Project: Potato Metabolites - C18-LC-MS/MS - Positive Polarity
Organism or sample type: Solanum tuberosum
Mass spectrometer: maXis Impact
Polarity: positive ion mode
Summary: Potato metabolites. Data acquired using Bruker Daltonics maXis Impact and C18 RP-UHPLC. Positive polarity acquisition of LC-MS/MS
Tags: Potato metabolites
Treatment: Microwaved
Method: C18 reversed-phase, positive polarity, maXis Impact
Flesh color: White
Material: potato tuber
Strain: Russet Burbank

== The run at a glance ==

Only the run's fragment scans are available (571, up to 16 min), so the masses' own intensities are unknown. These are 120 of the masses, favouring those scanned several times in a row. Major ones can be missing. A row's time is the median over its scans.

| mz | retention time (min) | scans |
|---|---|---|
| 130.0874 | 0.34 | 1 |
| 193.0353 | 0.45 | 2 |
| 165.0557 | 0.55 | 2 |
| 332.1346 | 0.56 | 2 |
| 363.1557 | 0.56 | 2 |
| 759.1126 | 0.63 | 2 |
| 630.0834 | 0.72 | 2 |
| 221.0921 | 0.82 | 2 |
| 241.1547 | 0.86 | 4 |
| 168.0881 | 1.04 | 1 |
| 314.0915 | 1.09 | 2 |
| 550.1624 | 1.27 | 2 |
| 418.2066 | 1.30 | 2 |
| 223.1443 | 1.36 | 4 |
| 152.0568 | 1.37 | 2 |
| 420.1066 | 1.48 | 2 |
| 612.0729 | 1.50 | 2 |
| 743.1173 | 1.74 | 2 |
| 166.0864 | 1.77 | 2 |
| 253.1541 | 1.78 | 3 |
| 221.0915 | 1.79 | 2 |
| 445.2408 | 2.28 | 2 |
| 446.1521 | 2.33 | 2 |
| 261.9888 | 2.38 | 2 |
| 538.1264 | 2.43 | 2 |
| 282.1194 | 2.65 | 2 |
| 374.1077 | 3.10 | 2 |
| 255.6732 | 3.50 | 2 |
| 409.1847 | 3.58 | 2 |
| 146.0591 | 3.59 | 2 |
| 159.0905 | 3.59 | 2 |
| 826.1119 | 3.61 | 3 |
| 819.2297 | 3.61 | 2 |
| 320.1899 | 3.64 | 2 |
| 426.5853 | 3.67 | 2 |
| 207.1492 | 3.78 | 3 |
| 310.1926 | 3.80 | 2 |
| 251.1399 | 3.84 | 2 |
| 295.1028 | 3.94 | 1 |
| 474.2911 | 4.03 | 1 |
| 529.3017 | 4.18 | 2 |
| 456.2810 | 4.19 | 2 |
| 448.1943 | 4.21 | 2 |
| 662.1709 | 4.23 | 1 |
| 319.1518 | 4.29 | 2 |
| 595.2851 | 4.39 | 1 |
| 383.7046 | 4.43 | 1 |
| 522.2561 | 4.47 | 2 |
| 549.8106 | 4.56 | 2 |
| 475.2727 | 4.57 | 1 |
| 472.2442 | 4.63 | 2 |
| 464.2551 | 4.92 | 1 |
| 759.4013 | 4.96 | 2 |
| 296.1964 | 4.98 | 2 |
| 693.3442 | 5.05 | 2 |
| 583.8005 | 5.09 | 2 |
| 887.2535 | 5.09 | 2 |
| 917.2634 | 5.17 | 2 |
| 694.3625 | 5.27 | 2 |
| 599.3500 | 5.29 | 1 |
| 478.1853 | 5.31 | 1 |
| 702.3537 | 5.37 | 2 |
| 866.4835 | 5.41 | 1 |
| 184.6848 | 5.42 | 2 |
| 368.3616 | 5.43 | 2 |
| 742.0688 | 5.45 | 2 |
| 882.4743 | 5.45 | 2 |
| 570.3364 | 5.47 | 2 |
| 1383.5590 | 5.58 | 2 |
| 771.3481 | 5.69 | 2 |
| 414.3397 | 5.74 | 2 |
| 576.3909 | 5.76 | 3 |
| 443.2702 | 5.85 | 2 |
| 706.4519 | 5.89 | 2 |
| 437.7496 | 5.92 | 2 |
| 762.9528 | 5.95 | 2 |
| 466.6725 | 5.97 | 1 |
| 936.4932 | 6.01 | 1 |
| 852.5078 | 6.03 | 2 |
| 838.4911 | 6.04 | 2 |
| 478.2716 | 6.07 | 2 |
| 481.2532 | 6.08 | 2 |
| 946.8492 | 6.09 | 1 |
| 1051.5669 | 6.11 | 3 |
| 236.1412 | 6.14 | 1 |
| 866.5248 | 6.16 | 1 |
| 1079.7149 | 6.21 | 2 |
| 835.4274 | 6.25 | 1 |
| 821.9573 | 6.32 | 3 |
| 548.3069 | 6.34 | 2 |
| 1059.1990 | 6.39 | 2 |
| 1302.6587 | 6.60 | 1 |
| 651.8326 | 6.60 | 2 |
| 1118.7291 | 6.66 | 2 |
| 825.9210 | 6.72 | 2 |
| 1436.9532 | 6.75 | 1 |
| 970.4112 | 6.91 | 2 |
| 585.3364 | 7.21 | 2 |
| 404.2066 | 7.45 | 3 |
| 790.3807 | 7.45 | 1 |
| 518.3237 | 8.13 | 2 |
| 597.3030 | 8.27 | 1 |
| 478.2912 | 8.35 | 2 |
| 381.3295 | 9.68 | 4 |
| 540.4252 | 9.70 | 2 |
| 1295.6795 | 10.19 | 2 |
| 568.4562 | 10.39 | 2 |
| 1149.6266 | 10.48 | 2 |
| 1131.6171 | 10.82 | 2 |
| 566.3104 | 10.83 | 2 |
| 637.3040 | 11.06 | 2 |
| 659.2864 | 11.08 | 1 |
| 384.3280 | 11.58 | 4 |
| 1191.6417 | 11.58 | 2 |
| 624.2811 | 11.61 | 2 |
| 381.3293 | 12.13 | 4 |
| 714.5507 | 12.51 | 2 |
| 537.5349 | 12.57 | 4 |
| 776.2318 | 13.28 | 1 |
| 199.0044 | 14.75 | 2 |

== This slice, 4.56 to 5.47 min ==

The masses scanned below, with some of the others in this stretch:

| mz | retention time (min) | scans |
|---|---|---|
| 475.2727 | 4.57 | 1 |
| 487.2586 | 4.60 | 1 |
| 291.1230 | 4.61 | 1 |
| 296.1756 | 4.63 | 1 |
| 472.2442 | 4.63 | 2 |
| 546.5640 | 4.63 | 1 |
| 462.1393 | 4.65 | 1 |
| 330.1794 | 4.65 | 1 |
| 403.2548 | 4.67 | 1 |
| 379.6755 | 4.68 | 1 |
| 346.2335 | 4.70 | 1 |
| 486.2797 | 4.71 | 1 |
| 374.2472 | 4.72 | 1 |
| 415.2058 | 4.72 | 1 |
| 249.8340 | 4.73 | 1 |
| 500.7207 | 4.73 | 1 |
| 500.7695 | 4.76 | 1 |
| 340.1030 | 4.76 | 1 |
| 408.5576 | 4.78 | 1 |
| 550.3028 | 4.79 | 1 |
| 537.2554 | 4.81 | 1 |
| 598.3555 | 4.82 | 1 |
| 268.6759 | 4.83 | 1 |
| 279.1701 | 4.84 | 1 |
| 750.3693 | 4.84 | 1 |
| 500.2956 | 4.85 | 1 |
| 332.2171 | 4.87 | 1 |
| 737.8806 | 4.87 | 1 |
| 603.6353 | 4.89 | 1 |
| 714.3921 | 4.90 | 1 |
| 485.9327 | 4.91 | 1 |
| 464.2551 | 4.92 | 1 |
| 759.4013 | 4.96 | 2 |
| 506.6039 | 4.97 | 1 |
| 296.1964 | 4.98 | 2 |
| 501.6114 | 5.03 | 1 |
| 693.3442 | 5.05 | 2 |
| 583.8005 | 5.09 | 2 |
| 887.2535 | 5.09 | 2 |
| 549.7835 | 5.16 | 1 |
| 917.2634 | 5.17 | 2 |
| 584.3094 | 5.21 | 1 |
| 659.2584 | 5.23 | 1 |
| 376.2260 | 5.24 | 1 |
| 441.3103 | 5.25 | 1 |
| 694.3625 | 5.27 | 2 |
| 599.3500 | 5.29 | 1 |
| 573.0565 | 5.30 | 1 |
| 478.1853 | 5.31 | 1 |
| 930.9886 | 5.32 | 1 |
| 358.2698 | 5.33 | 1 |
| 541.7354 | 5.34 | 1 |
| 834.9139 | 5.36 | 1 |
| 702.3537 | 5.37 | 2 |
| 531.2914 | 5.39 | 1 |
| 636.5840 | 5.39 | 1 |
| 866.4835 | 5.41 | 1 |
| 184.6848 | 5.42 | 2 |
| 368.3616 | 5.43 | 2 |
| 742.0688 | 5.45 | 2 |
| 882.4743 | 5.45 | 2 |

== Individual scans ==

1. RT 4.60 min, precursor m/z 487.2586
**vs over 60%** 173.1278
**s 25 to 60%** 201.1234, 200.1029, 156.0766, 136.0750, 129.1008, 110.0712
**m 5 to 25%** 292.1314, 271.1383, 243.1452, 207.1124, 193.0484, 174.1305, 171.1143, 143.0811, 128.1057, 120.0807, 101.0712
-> Fragments with one fitting formula: 101.0712 C4H9N2O+.

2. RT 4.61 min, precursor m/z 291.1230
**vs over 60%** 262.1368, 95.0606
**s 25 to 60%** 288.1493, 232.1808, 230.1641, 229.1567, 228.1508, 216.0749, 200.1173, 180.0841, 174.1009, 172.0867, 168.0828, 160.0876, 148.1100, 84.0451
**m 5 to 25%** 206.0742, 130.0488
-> Likely calcium adduct ion: CaC13H24O3Na+. Confidence 0.51.

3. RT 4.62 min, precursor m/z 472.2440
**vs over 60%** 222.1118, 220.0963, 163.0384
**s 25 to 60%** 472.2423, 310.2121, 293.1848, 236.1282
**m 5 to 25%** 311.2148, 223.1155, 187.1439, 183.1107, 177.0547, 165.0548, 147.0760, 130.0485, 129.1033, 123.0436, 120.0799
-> Tentatively O=C(C=Cc1ccc(O)c(O)c1)NCCCNCCCCNC(=O)CCc1ccc(O)c(O)c1 (C25H33N3O6, [M+H]+). Confidence 0.60.
Structure candidates for C25H33N3O6 [M+H]+, most likely first:
O=C(C=Cc1ccc(O)c(O)c1)NCCCNCCCCNC(=O)CCc1ccc(O)c(O)c1: 60%
NCCCNCCCCN(C(=O)C=Cc1ccc(O)c(O)c1)C(=O)CCc1ccc(O)c(O)c1: 9%
NCCCN(CCCCNC(=O)C=Cc1ccc(O)c(O)c1)C(=O)CCc1ccc(O)c(O)c1: 4%
something else: 27%
Annotated peaks:
123.0436 C7H7O2+
147.0760 C5H11N2O3+
163.0384 C9H7O3+
165.0548 C9H9O3+
177.0547 C10H9O3+
187.1439 C9H19N2O2+
220.0963 C12H14NO3+
222.1118 C12H16NO3+
236.1282 C13H18NO3+
293.1848 C16H25N2O3+
310.2121 C16H28N3O3+
472.2423 C25H34N3O6+ (precursor)

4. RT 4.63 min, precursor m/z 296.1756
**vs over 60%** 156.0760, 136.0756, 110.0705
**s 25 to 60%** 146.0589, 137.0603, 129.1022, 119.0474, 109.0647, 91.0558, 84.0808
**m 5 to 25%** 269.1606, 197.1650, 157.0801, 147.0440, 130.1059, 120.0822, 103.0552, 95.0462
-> Fragments with one fitting formula: 103.0552 C8H7+, 84.0808 C5H10N+. Often a marker: 84.0808 (lysine or pipecolate immonium); isomers are possible.

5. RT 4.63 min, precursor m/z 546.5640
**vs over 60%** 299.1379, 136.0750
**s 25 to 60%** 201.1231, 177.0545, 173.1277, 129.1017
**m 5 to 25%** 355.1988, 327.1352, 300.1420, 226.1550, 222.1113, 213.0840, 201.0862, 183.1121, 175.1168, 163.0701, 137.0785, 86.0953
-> Fragments with one fitting formula: 86.0953 C5H12N+. Often a marker: 86.0953 (leucine or isoleucine immonium); isomers are possible.

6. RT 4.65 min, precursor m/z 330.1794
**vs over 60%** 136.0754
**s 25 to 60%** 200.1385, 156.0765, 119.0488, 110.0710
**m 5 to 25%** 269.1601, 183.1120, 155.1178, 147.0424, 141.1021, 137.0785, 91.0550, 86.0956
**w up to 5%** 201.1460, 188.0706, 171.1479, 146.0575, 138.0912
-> Fragments with one fitting formula: 91.0550 C7H7+, 86.0956 C5H12N+. Often a marker: 91.0550 (benzyl or tropylium); isomers are possible.

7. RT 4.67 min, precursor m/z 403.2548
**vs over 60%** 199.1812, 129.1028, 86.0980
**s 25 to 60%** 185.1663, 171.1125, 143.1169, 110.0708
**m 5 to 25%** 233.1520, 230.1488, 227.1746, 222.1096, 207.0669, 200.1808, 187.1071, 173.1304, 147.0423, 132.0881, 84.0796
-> Ion C18H35N4O6+, likely [M+H]+ of C18H34N4O6; structure open. A better scan would help confirm this. Confidence 0.79.
Annotated peaks:
84.0796 C5H10N+
110.0708 C5H8N3+
143.1169 C7H15N2O+
147.0423 C7H5N3O+•
171.1125 C8H15N2O2+
185.1663 C10H21N2O+
187.1071 C8H15N2O3+
199.1812 C11H23N2O+
222.1096 C7H16N3O5+
227.1746 C12H23N2O2+
230.1488 C10H20N3O3+
233.1520 C15H21O2+

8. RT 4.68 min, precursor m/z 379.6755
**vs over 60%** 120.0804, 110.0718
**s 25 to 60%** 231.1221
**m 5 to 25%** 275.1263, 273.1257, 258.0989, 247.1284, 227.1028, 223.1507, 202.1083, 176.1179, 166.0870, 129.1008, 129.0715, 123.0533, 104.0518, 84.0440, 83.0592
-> Fragments with one fitting formula: 84.0440 C4H6NO+. Often a marker: 84.0440 (glutamate or glutamine fragment); isomers are possible.

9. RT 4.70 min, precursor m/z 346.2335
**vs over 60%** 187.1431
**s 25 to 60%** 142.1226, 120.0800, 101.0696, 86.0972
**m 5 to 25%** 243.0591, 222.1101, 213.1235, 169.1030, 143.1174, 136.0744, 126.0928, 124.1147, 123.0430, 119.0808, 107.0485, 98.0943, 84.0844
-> Ion C16H32N3O5+, likely [M+H]+ of C16H31N3O5; structure open. Confidence 0.92. Likely class: Polypeptides. A better scan would help confirm this.
Structure candidates for C16H31N3O5 [M+H]+, most likely first:
Thr-Ile-Leu, CCC(C)C(NC(=O)C(N)C(C)O)C(=O)NC(CC(C)C)C(=O)O: 9%
Thr-Ile-Ile, CCC(C)C(NC(=O)C(NC(=O)C(N)C(C)O)C(C)CC)C(=O)O: 7%
Thr-Leu-Ile, CCC(C)C(NC(=O)C(CC(C)C)NC(=O)C(N)C(C)O)C(=O)O: 5%
Thr-Leu-Leu, CC(C)CC(NC(=O)C(CC(C)C)NC(=O)C(N)C(C)O)C(=O)O: 4%
something else: 75%
Annotated peaks:
86.0972 C5H12N+
107.0485 C7H7O+
119.0808 C4H11N2O2+
142.1226 C8H16NO+
143.1174 C7H15N2O+
187.1431 C9H19N2O2+
213.1235 C10H17N2O3+
222.1101 C7H16N3O5+

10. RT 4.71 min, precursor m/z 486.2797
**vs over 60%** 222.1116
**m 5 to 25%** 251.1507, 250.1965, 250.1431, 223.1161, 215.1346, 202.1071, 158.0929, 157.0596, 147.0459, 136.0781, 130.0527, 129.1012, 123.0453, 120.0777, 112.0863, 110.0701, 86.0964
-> Fragments with one fitting formula: 123.0453 C7H7O2+, 86.0964 C5H12N+.

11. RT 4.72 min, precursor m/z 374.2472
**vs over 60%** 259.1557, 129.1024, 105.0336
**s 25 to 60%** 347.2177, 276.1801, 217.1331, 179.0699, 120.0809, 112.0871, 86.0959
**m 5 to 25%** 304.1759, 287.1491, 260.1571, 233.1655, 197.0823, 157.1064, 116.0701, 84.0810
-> Fragments with one fitting formula: 116.0701 C5H10NO2+, 86.0959 C5H12N+, 84.0810 C5H10N+. Often a marker: 86.0959 (leucine or isoleucine immonium), 84.0810 (lysine or pipecolate immonium); isomers are possible.

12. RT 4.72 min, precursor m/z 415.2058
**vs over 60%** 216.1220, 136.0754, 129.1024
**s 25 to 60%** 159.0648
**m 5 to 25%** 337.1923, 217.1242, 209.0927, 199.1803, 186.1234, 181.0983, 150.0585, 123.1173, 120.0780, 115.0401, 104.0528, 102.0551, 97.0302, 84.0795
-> Fragments with one fitting formula: 123.1173 C9H15+, 102.0551 C4H8NO2+.

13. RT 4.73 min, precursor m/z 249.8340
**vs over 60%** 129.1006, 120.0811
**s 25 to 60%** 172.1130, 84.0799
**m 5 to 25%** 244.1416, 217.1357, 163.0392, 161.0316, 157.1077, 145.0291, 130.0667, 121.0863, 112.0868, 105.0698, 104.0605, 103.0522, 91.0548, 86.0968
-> No confident match or formula.

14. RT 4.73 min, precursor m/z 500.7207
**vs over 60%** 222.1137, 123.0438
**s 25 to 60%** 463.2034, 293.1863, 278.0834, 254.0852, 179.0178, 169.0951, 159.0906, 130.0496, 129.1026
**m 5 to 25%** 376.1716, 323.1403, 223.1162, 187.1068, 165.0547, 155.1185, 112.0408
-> Fragments with one fitting formula: 130.0496 C5H8NO3+.

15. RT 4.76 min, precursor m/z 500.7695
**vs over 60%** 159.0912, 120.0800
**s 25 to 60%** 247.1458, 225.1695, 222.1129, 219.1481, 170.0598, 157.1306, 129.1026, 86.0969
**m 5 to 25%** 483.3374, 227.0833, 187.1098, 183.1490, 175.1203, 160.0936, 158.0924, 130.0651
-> Fragments with one fitting formula: 130.0651 C9H8N+, 86.0969 C5H12N+. Often a marker: 130.0651 (indole methylene), 86.0969 (leucine or isoleucine immonium); isomers are possible.

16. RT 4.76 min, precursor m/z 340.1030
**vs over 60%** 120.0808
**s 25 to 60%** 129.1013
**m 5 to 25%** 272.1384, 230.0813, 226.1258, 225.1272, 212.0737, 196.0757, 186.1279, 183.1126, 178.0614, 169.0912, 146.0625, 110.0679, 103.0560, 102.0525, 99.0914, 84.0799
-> The ion is C15H18NO8+. A better scan would help confirm this.

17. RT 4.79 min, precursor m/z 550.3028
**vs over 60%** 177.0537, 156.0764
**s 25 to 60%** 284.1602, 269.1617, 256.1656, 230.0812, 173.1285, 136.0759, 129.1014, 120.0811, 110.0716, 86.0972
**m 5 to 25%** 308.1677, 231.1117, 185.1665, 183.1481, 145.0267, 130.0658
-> Fragments with one fitting formula: 130.0658 C9H8N+, 86.0972 C5H12N+. Often a marker: 130.0658 (indole methylene), 86.0972 (leucine or isoleucine immonium); isomers are possible.

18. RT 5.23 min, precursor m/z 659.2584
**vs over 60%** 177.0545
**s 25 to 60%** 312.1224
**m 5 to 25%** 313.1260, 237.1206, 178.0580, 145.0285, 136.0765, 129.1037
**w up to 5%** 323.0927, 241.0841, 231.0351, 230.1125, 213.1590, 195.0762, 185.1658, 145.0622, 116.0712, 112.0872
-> Tentative composition C36H39N2O10+. A better scan would help confirm this. Confidence 0.88.
Annotated peaks:
116.0712 C5H10NO2+
136.0765 C8H10NO+
145.0285 C9H5O2+
177.0545 C10H9O3+
185.1658 C10H21N2O+
312.1224 C18H18NO4+

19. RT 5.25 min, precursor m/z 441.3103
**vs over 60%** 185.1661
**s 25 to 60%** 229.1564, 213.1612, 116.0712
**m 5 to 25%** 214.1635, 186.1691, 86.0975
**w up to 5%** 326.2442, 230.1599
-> Tentative composition C22H41N4O5+. A better scan would help confirm this. Confidence 0.68.
Annotated peaks:
86.0975 C5H12N+
116.0712 C5H10NO2+
185.1661 C10H21N2O+
213.1612 C11H21N2O2+
229.1564 C11H21N2O3+

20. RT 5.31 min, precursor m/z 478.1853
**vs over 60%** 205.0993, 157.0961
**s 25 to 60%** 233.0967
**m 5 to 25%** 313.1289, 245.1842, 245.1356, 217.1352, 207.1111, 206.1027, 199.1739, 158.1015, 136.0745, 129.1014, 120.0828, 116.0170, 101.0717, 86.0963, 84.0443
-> Fragments with one fitting formula: 101.0717 C4H9N2O+, 86.0963 C5H12N+, 84.0443 C4H6NO+.

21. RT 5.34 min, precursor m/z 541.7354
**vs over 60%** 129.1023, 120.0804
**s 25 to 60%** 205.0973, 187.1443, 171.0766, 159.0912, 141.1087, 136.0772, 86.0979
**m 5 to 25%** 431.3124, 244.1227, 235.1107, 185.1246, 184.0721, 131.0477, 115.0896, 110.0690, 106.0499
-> Fragments with one fitting formula: 106.0499 C3H8NO3+.

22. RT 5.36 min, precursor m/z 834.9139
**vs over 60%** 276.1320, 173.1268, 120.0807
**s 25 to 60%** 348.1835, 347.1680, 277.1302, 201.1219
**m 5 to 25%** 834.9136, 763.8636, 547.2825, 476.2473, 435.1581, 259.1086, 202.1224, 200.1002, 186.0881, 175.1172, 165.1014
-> Not annotated.

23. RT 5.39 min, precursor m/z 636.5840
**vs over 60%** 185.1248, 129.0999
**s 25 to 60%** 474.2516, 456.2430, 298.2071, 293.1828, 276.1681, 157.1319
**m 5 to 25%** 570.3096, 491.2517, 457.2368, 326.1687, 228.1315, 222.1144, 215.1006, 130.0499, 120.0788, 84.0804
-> Fragments with one fitting formula: 130.0499 C5H8NO3+, 84.0804 C5H10N+. Often a marker: 84.0804 (lysine or pipecolate immonium); isomers are possible.

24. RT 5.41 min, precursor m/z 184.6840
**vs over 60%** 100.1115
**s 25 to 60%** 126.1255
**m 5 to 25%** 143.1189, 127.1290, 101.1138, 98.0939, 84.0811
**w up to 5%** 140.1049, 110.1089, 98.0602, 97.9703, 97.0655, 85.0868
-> No confident match or formula.

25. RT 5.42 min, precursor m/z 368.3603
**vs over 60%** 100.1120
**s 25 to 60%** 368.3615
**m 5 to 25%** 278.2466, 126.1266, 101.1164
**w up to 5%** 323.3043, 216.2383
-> Ion C22H46N3O+, likely [M+H]+ of C22H45N3O; structure open. Confidence 0.72.
Structure candidates for C22H45N3O [M+H]+, most likely first:
C=CCCCCCCCC(=O)N(CCCCN(C)C)CCCCN(C)C (in silico): 20%
something else: 80%
Annotated peaks:
100.1120 C6H14N+
126.1266 C8H16N+
323.3043 C20H39N2O+
368.3615 C22H46N3O+ (precursor)

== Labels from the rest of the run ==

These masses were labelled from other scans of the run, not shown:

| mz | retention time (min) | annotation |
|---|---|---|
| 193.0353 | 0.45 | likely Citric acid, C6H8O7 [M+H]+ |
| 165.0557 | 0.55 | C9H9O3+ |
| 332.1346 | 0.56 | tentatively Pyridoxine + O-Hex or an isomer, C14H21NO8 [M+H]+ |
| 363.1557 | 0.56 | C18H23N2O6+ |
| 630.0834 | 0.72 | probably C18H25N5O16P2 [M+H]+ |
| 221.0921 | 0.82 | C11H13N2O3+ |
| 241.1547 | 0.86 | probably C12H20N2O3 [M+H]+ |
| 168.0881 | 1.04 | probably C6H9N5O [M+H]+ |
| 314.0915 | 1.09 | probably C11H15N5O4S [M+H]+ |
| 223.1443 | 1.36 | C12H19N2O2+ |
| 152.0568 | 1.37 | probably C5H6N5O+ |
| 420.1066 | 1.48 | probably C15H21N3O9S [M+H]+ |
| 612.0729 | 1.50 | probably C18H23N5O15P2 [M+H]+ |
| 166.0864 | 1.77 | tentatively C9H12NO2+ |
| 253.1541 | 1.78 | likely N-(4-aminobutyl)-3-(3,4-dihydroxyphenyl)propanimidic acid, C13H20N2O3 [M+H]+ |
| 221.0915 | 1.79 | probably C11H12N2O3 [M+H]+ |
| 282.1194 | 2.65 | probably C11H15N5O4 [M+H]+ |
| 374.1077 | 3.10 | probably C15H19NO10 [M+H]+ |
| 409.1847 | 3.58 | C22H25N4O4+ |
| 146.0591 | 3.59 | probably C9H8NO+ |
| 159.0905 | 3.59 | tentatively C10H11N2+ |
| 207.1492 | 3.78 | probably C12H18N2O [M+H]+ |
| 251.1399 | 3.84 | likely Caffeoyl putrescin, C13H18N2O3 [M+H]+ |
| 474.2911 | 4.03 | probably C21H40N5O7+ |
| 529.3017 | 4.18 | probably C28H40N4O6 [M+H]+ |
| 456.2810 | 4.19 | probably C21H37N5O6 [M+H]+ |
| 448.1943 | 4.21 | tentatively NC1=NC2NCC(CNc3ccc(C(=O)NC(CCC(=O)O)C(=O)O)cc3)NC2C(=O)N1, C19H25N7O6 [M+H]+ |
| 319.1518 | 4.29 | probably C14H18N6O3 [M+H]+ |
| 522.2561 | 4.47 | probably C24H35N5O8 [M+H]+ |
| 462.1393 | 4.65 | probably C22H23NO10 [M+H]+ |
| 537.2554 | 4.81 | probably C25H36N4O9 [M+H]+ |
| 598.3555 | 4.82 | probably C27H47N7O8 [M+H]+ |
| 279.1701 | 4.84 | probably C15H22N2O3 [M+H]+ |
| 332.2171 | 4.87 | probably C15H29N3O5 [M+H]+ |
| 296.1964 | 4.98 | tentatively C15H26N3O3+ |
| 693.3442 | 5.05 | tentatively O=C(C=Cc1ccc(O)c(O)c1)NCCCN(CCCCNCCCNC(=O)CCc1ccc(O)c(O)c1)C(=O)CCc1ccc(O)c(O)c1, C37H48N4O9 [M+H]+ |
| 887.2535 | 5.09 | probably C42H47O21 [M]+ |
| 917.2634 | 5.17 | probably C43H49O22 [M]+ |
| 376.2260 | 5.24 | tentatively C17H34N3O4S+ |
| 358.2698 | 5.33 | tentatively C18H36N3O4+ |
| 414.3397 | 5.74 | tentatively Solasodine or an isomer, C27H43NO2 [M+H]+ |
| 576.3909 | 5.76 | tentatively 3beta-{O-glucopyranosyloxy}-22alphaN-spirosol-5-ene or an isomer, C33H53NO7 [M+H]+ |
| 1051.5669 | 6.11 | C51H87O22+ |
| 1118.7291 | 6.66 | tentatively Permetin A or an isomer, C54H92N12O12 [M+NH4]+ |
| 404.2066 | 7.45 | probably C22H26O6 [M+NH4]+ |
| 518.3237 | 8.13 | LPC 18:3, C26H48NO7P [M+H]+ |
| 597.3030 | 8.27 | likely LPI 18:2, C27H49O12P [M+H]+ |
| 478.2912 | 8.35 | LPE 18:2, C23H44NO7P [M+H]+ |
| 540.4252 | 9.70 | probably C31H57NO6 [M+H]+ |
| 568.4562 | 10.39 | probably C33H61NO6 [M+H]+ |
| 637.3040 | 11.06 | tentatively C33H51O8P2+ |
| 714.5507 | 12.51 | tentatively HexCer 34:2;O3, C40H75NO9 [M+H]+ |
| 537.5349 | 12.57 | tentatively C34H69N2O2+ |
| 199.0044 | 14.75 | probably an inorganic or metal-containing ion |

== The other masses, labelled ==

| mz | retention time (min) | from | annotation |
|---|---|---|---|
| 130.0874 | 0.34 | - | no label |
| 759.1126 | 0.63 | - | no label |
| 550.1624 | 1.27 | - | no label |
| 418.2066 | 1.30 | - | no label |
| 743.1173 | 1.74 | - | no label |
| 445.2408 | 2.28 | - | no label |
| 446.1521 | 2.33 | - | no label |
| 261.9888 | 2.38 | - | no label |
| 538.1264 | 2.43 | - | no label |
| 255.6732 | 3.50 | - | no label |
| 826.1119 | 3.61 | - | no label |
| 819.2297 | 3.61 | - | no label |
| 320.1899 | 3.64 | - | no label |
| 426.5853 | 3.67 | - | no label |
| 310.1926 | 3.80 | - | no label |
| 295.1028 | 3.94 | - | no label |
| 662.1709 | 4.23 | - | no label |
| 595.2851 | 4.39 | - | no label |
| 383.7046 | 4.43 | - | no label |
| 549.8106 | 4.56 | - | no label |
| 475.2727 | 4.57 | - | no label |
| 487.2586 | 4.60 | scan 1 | no label |
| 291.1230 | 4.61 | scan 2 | probably a calcium adduct ion |
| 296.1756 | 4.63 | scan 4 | no label |
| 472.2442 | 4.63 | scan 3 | tentatively O=C(C=Cc1ccc(O)c(O)c1)NCCCNCCCCNC(=O)CCc1ccc(O)c(O)c1, C25H33N3O6 [M+H]+ |
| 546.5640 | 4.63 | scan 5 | no label |
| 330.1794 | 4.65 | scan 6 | no label |
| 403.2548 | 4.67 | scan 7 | probably C18H34N4O6 [M+H]+ |
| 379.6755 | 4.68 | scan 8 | no label |
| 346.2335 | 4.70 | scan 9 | probably C16H31N3O5 [M+H]+ |
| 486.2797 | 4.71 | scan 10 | no label |
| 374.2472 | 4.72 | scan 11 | no label |
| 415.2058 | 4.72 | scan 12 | no label |
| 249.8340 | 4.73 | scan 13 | no label |
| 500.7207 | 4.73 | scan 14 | no label |
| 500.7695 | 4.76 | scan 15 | no label |
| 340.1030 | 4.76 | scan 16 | probably C15H18NO8+ |
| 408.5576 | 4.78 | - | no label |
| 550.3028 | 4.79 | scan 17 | no label |
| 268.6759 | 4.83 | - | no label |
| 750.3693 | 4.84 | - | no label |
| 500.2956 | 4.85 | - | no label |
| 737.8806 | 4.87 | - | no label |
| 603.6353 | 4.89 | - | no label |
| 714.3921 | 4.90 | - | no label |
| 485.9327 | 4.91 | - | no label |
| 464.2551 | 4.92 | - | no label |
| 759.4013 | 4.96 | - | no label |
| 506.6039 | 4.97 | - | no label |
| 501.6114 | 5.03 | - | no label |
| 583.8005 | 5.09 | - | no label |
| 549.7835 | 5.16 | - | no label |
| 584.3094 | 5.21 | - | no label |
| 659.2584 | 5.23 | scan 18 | tentatively C36H39N2O10+ |
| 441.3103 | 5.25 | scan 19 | tentatively C22H41N4O5+ |
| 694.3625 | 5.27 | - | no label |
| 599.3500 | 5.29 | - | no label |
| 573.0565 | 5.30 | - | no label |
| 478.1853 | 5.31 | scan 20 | no label |
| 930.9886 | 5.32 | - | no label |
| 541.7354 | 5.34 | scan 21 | no label |
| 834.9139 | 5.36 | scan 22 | no label |
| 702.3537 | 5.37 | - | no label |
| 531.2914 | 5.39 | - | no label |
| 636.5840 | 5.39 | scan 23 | no label |
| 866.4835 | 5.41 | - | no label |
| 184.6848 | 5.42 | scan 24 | no label |
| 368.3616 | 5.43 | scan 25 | probably C22H45N3O [M+H]+ |
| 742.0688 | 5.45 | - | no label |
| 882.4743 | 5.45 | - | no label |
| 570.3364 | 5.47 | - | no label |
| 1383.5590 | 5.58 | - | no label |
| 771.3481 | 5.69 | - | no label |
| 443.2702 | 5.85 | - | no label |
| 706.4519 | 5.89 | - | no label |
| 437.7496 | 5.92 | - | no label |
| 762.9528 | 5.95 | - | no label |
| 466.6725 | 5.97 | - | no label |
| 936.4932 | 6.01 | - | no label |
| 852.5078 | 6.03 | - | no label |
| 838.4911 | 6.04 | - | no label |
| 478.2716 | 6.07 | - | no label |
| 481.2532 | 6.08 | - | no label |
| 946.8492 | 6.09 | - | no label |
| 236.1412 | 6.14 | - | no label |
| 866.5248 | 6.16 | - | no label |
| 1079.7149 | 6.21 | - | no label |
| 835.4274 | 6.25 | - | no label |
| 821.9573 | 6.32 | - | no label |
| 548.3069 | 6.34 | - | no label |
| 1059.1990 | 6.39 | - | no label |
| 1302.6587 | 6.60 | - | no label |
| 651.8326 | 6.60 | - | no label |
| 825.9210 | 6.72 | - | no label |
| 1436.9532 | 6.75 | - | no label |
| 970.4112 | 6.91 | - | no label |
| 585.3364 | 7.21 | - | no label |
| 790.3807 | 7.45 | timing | probably [2M+NH4]+ of the molecule that gives 404.2066 (C22H26O6) |
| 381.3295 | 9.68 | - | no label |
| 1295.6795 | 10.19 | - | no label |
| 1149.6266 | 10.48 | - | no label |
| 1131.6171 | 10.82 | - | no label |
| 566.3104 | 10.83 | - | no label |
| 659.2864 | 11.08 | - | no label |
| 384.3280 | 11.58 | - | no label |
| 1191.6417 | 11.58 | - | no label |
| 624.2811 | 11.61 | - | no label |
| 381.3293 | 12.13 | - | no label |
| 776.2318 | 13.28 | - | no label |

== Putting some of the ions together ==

- At 7.45 min, 2 masses probably come from one molecule, C22H26O6: 404.2066 [M+NH4]+ and 790.3807 [2M+NH4]+.